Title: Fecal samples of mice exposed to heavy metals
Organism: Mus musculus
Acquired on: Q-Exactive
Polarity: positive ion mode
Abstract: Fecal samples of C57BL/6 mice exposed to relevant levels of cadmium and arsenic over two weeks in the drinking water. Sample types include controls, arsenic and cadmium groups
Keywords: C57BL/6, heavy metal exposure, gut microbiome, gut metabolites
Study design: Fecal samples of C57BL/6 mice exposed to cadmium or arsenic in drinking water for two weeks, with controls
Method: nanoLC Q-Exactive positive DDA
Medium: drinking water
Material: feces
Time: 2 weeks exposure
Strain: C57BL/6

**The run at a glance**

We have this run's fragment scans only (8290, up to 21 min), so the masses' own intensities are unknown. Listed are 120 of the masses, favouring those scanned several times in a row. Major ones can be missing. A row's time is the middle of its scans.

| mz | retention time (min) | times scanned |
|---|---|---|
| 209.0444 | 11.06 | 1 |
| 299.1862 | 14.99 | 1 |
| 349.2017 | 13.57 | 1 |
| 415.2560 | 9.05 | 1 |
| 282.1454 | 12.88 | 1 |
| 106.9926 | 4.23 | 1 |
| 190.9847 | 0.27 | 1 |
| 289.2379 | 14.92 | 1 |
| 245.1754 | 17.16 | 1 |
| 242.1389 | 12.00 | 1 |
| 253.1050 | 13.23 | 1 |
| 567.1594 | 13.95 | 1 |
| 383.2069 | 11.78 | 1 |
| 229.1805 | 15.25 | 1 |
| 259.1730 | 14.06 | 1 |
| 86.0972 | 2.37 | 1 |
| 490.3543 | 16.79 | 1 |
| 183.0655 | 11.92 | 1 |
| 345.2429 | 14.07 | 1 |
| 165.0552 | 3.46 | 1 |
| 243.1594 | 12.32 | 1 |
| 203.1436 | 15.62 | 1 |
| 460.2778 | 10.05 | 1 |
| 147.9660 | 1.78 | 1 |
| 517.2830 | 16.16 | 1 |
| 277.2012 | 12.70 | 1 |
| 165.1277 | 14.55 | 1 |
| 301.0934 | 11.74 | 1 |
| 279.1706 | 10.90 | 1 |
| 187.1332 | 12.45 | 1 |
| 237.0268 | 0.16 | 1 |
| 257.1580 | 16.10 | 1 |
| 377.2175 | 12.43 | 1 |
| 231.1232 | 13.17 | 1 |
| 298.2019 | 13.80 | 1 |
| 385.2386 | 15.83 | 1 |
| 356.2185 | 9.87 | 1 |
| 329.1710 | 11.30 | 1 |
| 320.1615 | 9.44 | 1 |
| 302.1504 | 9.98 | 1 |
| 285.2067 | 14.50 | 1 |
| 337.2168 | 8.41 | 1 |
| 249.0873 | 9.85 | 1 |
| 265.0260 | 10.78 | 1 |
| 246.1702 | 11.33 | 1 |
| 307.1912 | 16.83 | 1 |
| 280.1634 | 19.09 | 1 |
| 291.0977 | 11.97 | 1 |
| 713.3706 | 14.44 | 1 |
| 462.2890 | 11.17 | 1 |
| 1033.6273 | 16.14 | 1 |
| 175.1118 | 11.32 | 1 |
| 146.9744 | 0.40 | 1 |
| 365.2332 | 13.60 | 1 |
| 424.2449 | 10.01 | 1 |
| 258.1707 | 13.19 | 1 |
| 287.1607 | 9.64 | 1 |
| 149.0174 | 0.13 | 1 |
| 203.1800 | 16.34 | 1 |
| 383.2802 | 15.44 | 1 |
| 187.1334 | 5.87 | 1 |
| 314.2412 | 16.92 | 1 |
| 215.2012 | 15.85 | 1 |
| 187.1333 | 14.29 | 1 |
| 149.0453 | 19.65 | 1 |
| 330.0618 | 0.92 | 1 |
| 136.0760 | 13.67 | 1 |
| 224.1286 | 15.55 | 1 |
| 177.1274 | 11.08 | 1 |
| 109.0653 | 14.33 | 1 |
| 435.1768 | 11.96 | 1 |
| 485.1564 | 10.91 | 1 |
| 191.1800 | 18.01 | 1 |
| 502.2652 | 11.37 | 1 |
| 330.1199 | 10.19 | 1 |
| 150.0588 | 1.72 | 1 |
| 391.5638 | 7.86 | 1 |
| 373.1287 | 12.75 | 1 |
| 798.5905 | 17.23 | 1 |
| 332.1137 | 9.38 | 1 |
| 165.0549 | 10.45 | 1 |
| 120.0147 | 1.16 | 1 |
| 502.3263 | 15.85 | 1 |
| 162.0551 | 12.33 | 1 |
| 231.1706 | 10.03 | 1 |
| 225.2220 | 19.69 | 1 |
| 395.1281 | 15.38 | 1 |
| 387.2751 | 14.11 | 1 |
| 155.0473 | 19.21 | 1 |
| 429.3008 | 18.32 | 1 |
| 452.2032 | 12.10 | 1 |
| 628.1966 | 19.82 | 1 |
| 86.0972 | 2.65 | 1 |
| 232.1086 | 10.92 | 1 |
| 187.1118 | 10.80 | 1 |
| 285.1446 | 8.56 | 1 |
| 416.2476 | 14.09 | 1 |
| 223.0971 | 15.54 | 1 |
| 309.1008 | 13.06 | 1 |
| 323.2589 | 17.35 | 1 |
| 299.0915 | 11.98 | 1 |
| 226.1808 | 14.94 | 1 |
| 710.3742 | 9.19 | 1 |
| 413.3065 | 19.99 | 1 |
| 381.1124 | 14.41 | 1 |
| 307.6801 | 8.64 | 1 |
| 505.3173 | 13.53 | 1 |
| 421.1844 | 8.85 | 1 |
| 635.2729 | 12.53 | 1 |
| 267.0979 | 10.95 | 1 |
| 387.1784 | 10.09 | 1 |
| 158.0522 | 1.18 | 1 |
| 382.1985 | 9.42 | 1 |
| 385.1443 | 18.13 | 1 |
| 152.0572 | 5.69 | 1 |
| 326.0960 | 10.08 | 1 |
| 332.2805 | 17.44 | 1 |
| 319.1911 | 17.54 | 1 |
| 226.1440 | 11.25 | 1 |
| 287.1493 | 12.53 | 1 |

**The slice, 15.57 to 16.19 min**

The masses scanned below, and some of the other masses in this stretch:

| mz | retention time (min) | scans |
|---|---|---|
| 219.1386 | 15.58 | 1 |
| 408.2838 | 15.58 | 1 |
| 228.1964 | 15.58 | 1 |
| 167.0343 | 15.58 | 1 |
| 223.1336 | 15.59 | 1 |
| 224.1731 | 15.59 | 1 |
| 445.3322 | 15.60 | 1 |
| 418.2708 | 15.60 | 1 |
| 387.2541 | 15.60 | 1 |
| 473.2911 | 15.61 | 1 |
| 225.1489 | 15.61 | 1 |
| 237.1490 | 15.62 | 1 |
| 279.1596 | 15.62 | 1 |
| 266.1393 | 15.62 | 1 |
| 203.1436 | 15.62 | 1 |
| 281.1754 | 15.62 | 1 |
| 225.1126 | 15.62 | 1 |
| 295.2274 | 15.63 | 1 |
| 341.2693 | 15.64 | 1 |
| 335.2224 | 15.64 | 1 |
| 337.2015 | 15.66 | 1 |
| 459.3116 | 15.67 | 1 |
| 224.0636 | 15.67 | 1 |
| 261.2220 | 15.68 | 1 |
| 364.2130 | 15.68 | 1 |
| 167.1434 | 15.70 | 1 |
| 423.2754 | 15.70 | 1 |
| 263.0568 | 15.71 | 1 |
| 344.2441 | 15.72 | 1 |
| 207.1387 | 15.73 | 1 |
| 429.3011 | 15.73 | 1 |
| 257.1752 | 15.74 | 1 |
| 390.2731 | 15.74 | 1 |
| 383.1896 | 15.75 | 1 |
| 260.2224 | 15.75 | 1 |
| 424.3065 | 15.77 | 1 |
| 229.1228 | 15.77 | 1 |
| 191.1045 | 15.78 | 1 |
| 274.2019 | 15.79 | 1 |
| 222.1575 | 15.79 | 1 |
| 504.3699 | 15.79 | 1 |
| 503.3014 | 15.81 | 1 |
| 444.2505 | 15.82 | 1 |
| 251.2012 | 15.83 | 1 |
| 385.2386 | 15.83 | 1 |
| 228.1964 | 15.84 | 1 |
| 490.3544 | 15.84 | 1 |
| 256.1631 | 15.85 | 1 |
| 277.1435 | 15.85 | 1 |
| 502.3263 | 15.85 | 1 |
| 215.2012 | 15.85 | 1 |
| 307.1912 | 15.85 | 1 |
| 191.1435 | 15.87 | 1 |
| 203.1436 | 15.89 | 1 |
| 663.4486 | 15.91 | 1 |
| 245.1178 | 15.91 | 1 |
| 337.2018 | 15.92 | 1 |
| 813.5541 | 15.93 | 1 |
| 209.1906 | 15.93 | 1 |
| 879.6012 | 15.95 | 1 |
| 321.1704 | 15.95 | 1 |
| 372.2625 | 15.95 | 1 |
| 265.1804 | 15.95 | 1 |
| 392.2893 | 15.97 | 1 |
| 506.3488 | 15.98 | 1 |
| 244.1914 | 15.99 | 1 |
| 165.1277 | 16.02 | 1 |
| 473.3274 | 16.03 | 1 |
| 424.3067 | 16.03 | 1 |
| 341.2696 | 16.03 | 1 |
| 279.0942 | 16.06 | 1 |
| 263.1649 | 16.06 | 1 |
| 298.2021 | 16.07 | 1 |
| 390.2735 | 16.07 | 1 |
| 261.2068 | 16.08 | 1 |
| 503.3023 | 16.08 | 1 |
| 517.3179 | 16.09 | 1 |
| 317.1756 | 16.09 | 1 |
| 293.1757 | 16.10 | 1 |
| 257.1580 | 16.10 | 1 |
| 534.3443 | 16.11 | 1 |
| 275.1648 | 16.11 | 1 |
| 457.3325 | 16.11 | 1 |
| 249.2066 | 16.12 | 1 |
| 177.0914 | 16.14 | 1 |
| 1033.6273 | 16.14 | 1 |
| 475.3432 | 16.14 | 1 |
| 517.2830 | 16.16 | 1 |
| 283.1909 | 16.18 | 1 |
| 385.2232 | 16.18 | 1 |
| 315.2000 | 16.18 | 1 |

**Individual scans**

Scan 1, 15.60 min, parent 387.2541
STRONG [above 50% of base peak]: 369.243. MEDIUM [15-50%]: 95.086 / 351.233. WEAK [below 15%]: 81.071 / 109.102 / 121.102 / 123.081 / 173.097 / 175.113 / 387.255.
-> Composition C24H35O4+; not identified further. May be an in-source fragment.

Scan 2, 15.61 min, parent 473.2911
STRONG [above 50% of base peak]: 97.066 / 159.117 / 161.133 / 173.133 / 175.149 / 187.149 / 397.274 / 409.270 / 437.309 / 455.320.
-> Tentative composition C28H41O6+.

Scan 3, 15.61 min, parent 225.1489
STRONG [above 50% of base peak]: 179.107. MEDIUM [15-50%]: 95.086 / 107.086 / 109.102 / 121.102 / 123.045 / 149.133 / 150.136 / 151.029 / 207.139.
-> C13H21O3+; most likely C13H20O3 as [M+H]+. No structure assigned.

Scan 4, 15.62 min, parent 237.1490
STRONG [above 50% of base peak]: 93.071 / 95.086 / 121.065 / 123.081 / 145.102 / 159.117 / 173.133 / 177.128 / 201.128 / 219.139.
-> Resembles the [M+H-2H2O]+ spectrum of Dihydroartemisinin (CC1CCC2C(C)C(O)OC3OC4(C)CCC1C32OO4, m/z 249.1485); the precursor differs by -C. Ion formula C14H21O3+. Treat the relationship as a lead only.

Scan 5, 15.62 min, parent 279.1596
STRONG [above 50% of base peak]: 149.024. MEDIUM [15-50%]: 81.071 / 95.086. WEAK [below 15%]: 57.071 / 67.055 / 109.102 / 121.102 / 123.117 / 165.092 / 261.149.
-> Formula C16H22O4, ion [M+H]+. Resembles Dibutyl phthalate (CCCCOC(=O)c1ccccc1C(=O)OCCCC) but not peak for peak; possibly an isomer.

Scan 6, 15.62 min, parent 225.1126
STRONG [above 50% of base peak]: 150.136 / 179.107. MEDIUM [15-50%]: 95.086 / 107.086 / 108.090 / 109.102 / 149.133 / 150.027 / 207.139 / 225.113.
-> C12H17O4+; most likely C12H16O4 as [M+H]+. No structure assigned.

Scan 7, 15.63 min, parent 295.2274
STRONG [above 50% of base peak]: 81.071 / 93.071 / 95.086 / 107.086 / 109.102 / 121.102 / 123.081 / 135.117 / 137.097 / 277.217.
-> Composition C18H31O3+; not identified further.

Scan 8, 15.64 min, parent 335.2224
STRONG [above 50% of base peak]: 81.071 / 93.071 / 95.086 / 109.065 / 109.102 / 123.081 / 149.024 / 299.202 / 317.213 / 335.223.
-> C20H31O4+; most likely C20H30O4 as [M+H]+. No structure assigned.

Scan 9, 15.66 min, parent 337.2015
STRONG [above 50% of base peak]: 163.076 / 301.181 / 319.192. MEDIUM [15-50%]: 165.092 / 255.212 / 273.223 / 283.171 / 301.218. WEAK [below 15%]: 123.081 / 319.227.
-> Composition C19H29O5+; not identified further.

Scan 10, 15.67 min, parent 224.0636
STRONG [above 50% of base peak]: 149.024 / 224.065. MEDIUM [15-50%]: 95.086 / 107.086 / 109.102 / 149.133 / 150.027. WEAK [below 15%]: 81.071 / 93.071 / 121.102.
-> Formula: undetermined. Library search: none.

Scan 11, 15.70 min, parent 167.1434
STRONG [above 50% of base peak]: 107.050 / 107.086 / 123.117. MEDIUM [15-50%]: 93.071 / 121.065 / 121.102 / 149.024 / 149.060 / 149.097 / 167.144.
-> Composition C11H19O+; not identified further.

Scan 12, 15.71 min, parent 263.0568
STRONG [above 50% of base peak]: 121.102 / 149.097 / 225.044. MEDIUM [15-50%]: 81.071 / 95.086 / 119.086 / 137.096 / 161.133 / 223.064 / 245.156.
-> Small ions: 119.086 C9H11+. Formula: undetermined. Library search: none.

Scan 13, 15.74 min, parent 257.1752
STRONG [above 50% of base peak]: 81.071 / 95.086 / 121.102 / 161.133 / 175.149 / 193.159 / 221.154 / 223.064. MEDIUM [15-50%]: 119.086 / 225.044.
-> Precursor loses 2 H2O to 221.154, CH2O2 + H2O to 193.159. C14H25O4+; most likely C14H24O4 as [M+H]+. No structure assigned.

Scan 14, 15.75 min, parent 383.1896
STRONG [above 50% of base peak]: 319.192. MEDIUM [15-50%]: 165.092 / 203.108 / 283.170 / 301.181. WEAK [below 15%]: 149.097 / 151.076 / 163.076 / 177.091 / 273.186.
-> Formula candidates: C20H31O5S+, score 0.83. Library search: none.

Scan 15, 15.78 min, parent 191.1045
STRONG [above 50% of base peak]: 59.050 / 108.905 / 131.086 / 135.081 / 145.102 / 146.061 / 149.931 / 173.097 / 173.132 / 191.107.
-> Tentative composition C12H15O2+.

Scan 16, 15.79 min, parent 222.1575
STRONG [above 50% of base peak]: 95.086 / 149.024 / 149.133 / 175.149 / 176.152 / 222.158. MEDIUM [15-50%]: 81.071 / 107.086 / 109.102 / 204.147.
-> Precursor loses H2O to 204.147, CH2O2 to 176.152. Composition C14H21O2+; not identified further. What was isolated is the M+1 isotope of that ion.

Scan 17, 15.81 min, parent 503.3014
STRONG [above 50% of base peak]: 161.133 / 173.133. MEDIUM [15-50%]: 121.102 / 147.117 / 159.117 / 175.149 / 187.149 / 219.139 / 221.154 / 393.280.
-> C29H43O7+; most likely C29H42O7 as [M+H]+. No structure assigned.

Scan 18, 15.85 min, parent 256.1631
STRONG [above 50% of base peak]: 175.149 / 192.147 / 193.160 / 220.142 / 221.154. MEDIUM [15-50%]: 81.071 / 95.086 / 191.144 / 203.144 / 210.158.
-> Precursor loses 2 H2O to 220.142, CH2O2 to 210.158, CH2O2 + H2O to 192.147. Tentative composition C14H23O4+. What was isolated is the M+1 isotope of that ion.

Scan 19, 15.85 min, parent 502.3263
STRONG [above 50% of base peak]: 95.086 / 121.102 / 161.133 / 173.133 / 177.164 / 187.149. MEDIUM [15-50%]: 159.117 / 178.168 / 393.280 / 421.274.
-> Composition C30H45O6+; not identified further. What was isolated is the M+1 isotope of that ion.

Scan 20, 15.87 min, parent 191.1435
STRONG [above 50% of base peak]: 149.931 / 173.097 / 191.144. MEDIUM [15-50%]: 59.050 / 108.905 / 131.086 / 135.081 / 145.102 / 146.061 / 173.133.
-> Precursor loses H2O to 173.133, C2H6O to 145.102, C4H8 to 135.081. C13H19O+; most likely C13H18O as [M+H]+. No structure assigned.
Candidates for C13H18O [M+H]+, with the chance of each: 4-(2,6,6-trimethylcyclohex-2-en-1-ylidene)but-3-en-2-one, CC(=O)C=C=C1C(C)=CCCC1(C)C, p=0.18; Damascenone, CC=CC(=O)C1=C(C)C=CCC1(C)C, p=0.14; not listed, p=0.68

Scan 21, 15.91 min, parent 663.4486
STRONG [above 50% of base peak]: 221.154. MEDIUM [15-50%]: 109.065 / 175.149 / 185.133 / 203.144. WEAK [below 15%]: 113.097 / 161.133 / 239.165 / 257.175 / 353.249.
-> Small ions: 161.133 C12H17+, 109.065 C7H9O+. Formula candidates: C38H63O9+, score 0.77. The first would be C38H62O9 as [M+H]+. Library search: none.

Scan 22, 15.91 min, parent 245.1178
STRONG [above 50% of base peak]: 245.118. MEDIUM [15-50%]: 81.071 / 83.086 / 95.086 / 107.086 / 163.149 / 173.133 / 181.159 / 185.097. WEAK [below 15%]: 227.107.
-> Precursor loses H2O to 227.107, C2H4O2 to 185.097. Tentative composition C15H17O3+.

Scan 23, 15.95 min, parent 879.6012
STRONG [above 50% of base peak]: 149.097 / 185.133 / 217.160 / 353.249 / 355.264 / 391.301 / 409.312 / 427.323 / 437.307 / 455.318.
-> Formula: undetermined. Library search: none.

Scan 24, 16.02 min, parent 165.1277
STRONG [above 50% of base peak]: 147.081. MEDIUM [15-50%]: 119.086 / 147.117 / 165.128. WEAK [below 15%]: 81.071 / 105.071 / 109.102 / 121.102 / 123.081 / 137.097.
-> Precursor loses H2O to 147.117, C2H6O to 119.086. Composition C11H17O+; not identified further.

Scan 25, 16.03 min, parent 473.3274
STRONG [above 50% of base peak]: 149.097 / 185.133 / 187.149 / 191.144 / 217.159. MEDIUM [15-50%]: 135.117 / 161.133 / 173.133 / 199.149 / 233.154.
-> Small ions: 173.133 C13H17+, 161.133 C12H17+, 135.117 C10H15+. Formula: undetermined. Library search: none.

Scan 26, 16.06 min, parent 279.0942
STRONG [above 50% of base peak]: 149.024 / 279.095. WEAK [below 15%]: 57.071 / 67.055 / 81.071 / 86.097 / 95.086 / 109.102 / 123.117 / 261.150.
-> Tentative composition C18H16OP+. This spectrum alone may not be enough to confirm it. Much of the strong signal is not assigned to this ion.

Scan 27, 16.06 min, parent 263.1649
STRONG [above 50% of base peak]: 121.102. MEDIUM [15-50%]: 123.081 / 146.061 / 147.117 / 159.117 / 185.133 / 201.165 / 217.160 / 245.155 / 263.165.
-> Composition C16H23O3+; not identified further.

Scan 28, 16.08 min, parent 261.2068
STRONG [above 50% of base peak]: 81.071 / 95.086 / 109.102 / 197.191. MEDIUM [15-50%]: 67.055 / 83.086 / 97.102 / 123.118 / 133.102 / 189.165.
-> C14H29O4+; most likely C14H28O4 as [M+H]+. No structure assigned.
Candidates for C14H28O4 [M+H]+, with the chance of each: 2,14-dihydroxytetradecanoic acid, O=C(O)C(O)CCCCCCCCCCCCO, p=0.43; not listed, p=0.57

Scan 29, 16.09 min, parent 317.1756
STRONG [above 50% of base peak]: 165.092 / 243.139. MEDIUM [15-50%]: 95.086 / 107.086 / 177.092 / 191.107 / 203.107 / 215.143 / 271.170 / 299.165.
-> Composition C19H25O4+; not identified further.

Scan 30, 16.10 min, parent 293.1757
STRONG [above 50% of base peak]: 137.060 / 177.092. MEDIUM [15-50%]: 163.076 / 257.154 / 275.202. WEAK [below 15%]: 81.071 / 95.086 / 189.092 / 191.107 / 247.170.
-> C17H25O4+; most likely C17H24O4 as [M+H]+. No structure assigned.
Candidates for C17H24O4 [M+H]+, with the chance of each: Cc1cc(O)cc2c1OC(C)(CCCC(C)C(=O)O)CC2, p=0.22; Cc1cc(O)cc2c1OC(C)(CCC=C(CO)CO)CC2, p=0.09; not listed, p=0.69

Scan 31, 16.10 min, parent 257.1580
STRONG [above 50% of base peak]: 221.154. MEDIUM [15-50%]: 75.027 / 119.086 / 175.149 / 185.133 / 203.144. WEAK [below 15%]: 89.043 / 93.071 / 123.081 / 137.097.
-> Small ions: 93.071 C7H9+. Formula candidates: C14H25O2S+, score 0.82. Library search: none.

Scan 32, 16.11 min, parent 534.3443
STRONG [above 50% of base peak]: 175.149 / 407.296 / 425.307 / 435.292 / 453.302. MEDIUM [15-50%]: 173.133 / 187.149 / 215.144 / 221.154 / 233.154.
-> C30H48NO7+; most likely C30H44O7 as [M+NH4]+. No structure assigned.

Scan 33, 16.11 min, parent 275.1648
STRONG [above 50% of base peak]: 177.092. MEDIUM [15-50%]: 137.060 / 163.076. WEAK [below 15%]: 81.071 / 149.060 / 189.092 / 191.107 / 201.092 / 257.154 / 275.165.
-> Elutes with scan 30, and together they fit one molecule, C17H24O4, as [M+H]+ there and [M+H-H2O]+ here. So this ion is probably C17H23O3+.

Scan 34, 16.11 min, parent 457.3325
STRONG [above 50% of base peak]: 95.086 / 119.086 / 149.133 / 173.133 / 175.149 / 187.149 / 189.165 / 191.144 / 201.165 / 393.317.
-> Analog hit: Platanic acid | CC(=O)C1CCC2(C(=O)O)CCC3(C)C(CCC4C5(C)CCC(O)C(C)(C)C5CCC43C)C12 | [M+H]+ | delta -2.0157 | -H2. That gives C29H44O4 ([M+H]+). Most simply two fewer hydrogens (one more ring or double bond), position undetermined. Treat the relationship as a lead only.

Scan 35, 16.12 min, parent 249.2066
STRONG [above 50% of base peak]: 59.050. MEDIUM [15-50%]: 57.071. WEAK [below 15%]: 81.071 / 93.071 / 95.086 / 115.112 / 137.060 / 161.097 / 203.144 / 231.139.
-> C13H29O4+; most likely C13H28O4 as [M+H]+. No structure assigned.
Candidates for C13H28O4 [M+H]+, with the chance of each: 2-[2-(2-butoxypropoxy)propoxy]propan-1-ol, CCCCOC(C)COC(C)COC(C)CO, p=0.06; 3-[3-(3-butoxypropoxy)propoxy]propan-1-ol, CCCCOCCCOCCCOCCCO, p=0.06; not listed, p=0.88

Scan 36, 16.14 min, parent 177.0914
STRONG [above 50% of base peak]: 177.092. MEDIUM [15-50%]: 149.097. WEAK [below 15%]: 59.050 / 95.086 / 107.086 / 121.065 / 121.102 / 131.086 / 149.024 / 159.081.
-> Composition C11H13O2+; not identified further. May be an in-source fragment.

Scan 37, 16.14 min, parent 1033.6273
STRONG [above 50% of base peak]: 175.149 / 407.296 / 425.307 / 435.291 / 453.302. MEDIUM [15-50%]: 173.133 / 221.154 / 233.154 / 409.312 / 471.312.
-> Elutes with scan 32, and together they fit one molecule, C30H44O7, as [M+NH4]+ there and [2M+H]+ here. That would make the ion C60H89O14+.

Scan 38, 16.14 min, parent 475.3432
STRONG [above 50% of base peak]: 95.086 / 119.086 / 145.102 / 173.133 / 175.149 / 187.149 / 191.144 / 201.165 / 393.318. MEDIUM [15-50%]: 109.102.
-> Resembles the [M+H]+ spectrum of ilexgeninA (CC1CCC2(C(=O)O)CCC3(C)C(=CCC4C5(C)CCC(O)C(C)(C(=O)O)C5CCC43C)C2C1(C)O, m/z 503.3367); the precursor differs by -CO. So [M+H]+ of C29H46O5. The formula is firmer than the structure.

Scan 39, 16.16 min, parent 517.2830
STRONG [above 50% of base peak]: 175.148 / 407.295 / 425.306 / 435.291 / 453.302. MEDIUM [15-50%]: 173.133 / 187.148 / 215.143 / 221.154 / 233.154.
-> Small ions: 173.133 C13H17+. Formula: undetermined. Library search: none.

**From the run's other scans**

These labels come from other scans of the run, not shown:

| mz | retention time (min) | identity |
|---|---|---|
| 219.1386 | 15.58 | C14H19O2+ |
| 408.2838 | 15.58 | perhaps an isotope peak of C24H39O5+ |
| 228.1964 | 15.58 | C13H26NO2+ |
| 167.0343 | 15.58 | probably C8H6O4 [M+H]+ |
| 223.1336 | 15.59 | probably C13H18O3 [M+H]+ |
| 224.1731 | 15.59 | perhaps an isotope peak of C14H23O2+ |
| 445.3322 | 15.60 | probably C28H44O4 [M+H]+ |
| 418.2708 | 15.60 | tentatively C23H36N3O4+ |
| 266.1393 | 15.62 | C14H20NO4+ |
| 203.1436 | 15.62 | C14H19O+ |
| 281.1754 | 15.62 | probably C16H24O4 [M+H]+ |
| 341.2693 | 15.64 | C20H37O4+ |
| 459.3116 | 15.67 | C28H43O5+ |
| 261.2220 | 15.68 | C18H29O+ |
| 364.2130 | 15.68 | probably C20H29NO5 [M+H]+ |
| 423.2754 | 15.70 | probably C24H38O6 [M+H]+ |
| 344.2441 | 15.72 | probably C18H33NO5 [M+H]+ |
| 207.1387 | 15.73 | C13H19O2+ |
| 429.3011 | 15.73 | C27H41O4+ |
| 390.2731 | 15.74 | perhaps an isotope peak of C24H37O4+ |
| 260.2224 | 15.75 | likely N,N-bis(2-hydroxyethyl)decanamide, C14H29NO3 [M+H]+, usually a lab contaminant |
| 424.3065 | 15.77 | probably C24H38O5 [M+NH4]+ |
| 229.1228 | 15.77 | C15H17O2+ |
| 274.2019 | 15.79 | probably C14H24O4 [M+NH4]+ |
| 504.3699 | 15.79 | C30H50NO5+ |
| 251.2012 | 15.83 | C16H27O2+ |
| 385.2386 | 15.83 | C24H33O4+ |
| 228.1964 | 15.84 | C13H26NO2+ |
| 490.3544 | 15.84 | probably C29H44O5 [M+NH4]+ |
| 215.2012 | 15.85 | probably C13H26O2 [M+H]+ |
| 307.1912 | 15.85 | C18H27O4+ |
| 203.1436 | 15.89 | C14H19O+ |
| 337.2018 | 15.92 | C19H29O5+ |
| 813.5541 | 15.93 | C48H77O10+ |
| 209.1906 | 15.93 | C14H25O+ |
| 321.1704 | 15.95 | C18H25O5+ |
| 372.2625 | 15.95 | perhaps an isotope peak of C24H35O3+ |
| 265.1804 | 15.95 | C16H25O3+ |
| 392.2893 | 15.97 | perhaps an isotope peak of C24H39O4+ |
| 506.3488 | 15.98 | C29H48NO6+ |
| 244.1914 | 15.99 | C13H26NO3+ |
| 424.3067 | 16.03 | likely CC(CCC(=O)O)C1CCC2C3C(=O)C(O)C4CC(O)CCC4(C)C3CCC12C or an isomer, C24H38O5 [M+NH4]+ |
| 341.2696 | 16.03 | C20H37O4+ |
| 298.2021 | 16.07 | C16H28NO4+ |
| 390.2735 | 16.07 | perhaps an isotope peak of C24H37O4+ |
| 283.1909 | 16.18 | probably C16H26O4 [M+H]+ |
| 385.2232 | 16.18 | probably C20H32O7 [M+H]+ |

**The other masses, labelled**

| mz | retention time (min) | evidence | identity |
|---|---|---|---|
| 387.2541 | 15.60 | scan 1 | C24H35O4+ |
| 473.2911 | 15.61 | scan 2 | tentatively C28H41O6+ |
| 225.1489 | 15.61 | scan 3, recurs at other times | probably C13H20O3 [M+H]+ (perhaps background, or a peak's tail) |
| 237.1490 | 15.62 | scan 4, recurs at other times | C14H21O3+ (perhaps background, or a peak's tail) |
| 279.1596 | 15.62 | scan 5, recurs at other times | tentatively Dibutyl phthalate or an isomer, C16H22O4 [M+H]+, usually a lab contaminant (perhaps background, or a peak's tail) |
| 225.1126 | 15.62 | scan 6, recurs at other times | probably C12H16O4 [M+H]+ (perhaps background, or a peak's tail) |
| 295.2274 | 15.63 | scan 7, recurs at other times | C18H31O3+ (perhaps background, or a peak's tail) |
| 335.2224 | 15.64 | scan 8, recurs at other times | probably C20H30O4 [M+H]+ (perhaps background, or a peak's tail) |
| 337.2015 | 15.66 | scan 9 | C19H29O5+ |
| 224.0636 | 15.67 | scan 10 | no label |
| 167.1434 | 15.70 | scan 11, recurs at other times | C11H19O+ (perhaps background, or a peak's tail) |
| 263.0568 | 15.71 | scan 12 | no label |
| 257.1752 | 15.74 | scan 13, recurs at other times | probably C14H24O4 [M+H]+ (perhaps background, or a peak's tail) |
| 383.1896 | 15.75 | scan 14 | no label |
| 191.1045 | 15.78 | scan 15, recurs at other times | tentatively C12H15O2+ (perhaps background, or a peak's tail) |
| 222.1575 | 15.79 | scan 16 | perhaps an isotope peak of C14H21O2+ |
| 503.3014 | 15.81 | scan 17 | probably C29H42O7 [M+H]+ |
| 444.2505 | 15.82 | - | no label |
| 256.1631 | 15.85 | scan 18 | perhaps an isotope peak of C14H23O4+ |
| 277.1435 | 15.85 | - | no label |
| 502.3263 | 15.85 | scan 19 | perhaps an isotope peak of C30H45O6+ |
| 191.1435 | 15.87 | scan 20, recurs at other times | probably C13H18O [M+H]+ (perhaps background, or a peak's tail) |
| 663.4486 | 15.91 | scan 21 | no label |
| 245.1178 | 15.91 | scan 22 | tentatively C15H17O3+ |
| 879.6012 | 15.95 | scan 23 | no label |
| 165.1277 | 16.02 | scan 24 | probably C11H17O+ |
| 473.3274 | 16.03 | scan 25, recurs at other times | no label (perhaps background, or a peak's tail) |
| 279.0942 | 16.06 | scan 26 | tentatively C18H16OP+ (the spectrum may be mixed) |
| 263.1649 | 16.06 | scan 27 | C16H23O3+ |
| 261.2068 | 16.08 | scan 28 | probably C14H28O4 [M+H]+ |
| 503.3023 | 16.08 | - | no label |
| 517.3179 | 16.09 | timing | probably [M+H]+ of the molecule that gives 534.3443 (C30H44O7) |
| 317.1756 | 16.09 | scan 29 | C19H25O4+ |
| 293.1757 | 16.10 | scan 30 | probably C17H24O4 [M+H]+ |
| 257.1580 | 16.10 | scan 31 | no label |
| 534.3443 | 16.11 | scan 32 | probably C30H44O7 [M+NH4]+ |
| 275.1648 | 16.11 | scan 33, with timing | probably [M+H-H2O]+ of the molecule that gives 293.1757 (C17H24O4) |
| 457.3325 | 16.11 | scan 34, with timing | probably [M+H-H2O]+ of the molecule that gives 475.3432 (C29H46O5) |
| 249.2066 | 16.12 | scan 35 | probably C13H28O4 [M+H]+ |
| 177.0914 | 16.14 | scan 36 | C11H13O2+ |
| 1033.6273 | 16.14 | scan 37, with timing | probably [2M+H]+ of the molecule that gives 534.3443 (C30H44O7) |
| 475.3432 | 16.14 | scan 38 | probably C29H46O5 [M+H]+ |
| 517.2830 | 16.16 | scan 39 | no label |
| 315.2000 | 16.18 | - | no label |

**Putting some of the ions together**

- At 16.10 min, 2 masses probably come from one molecule, C17H24O4: 293.1757 [M+H]+ and 275.1648 [M+H-H2O]+.
- At 16.11 min, 3 masses probably come from one molecule, C30H44O7: 534.3443 [M+NH4]+, 517.3179 [M+H]+ and 1033.6273 [2M+H]+.
- At 16.14 min, 2 masses probably come from one molecule, C29H46O5: 475.3432 [M+H]+ and 457.3325 [M+H-H2O]+.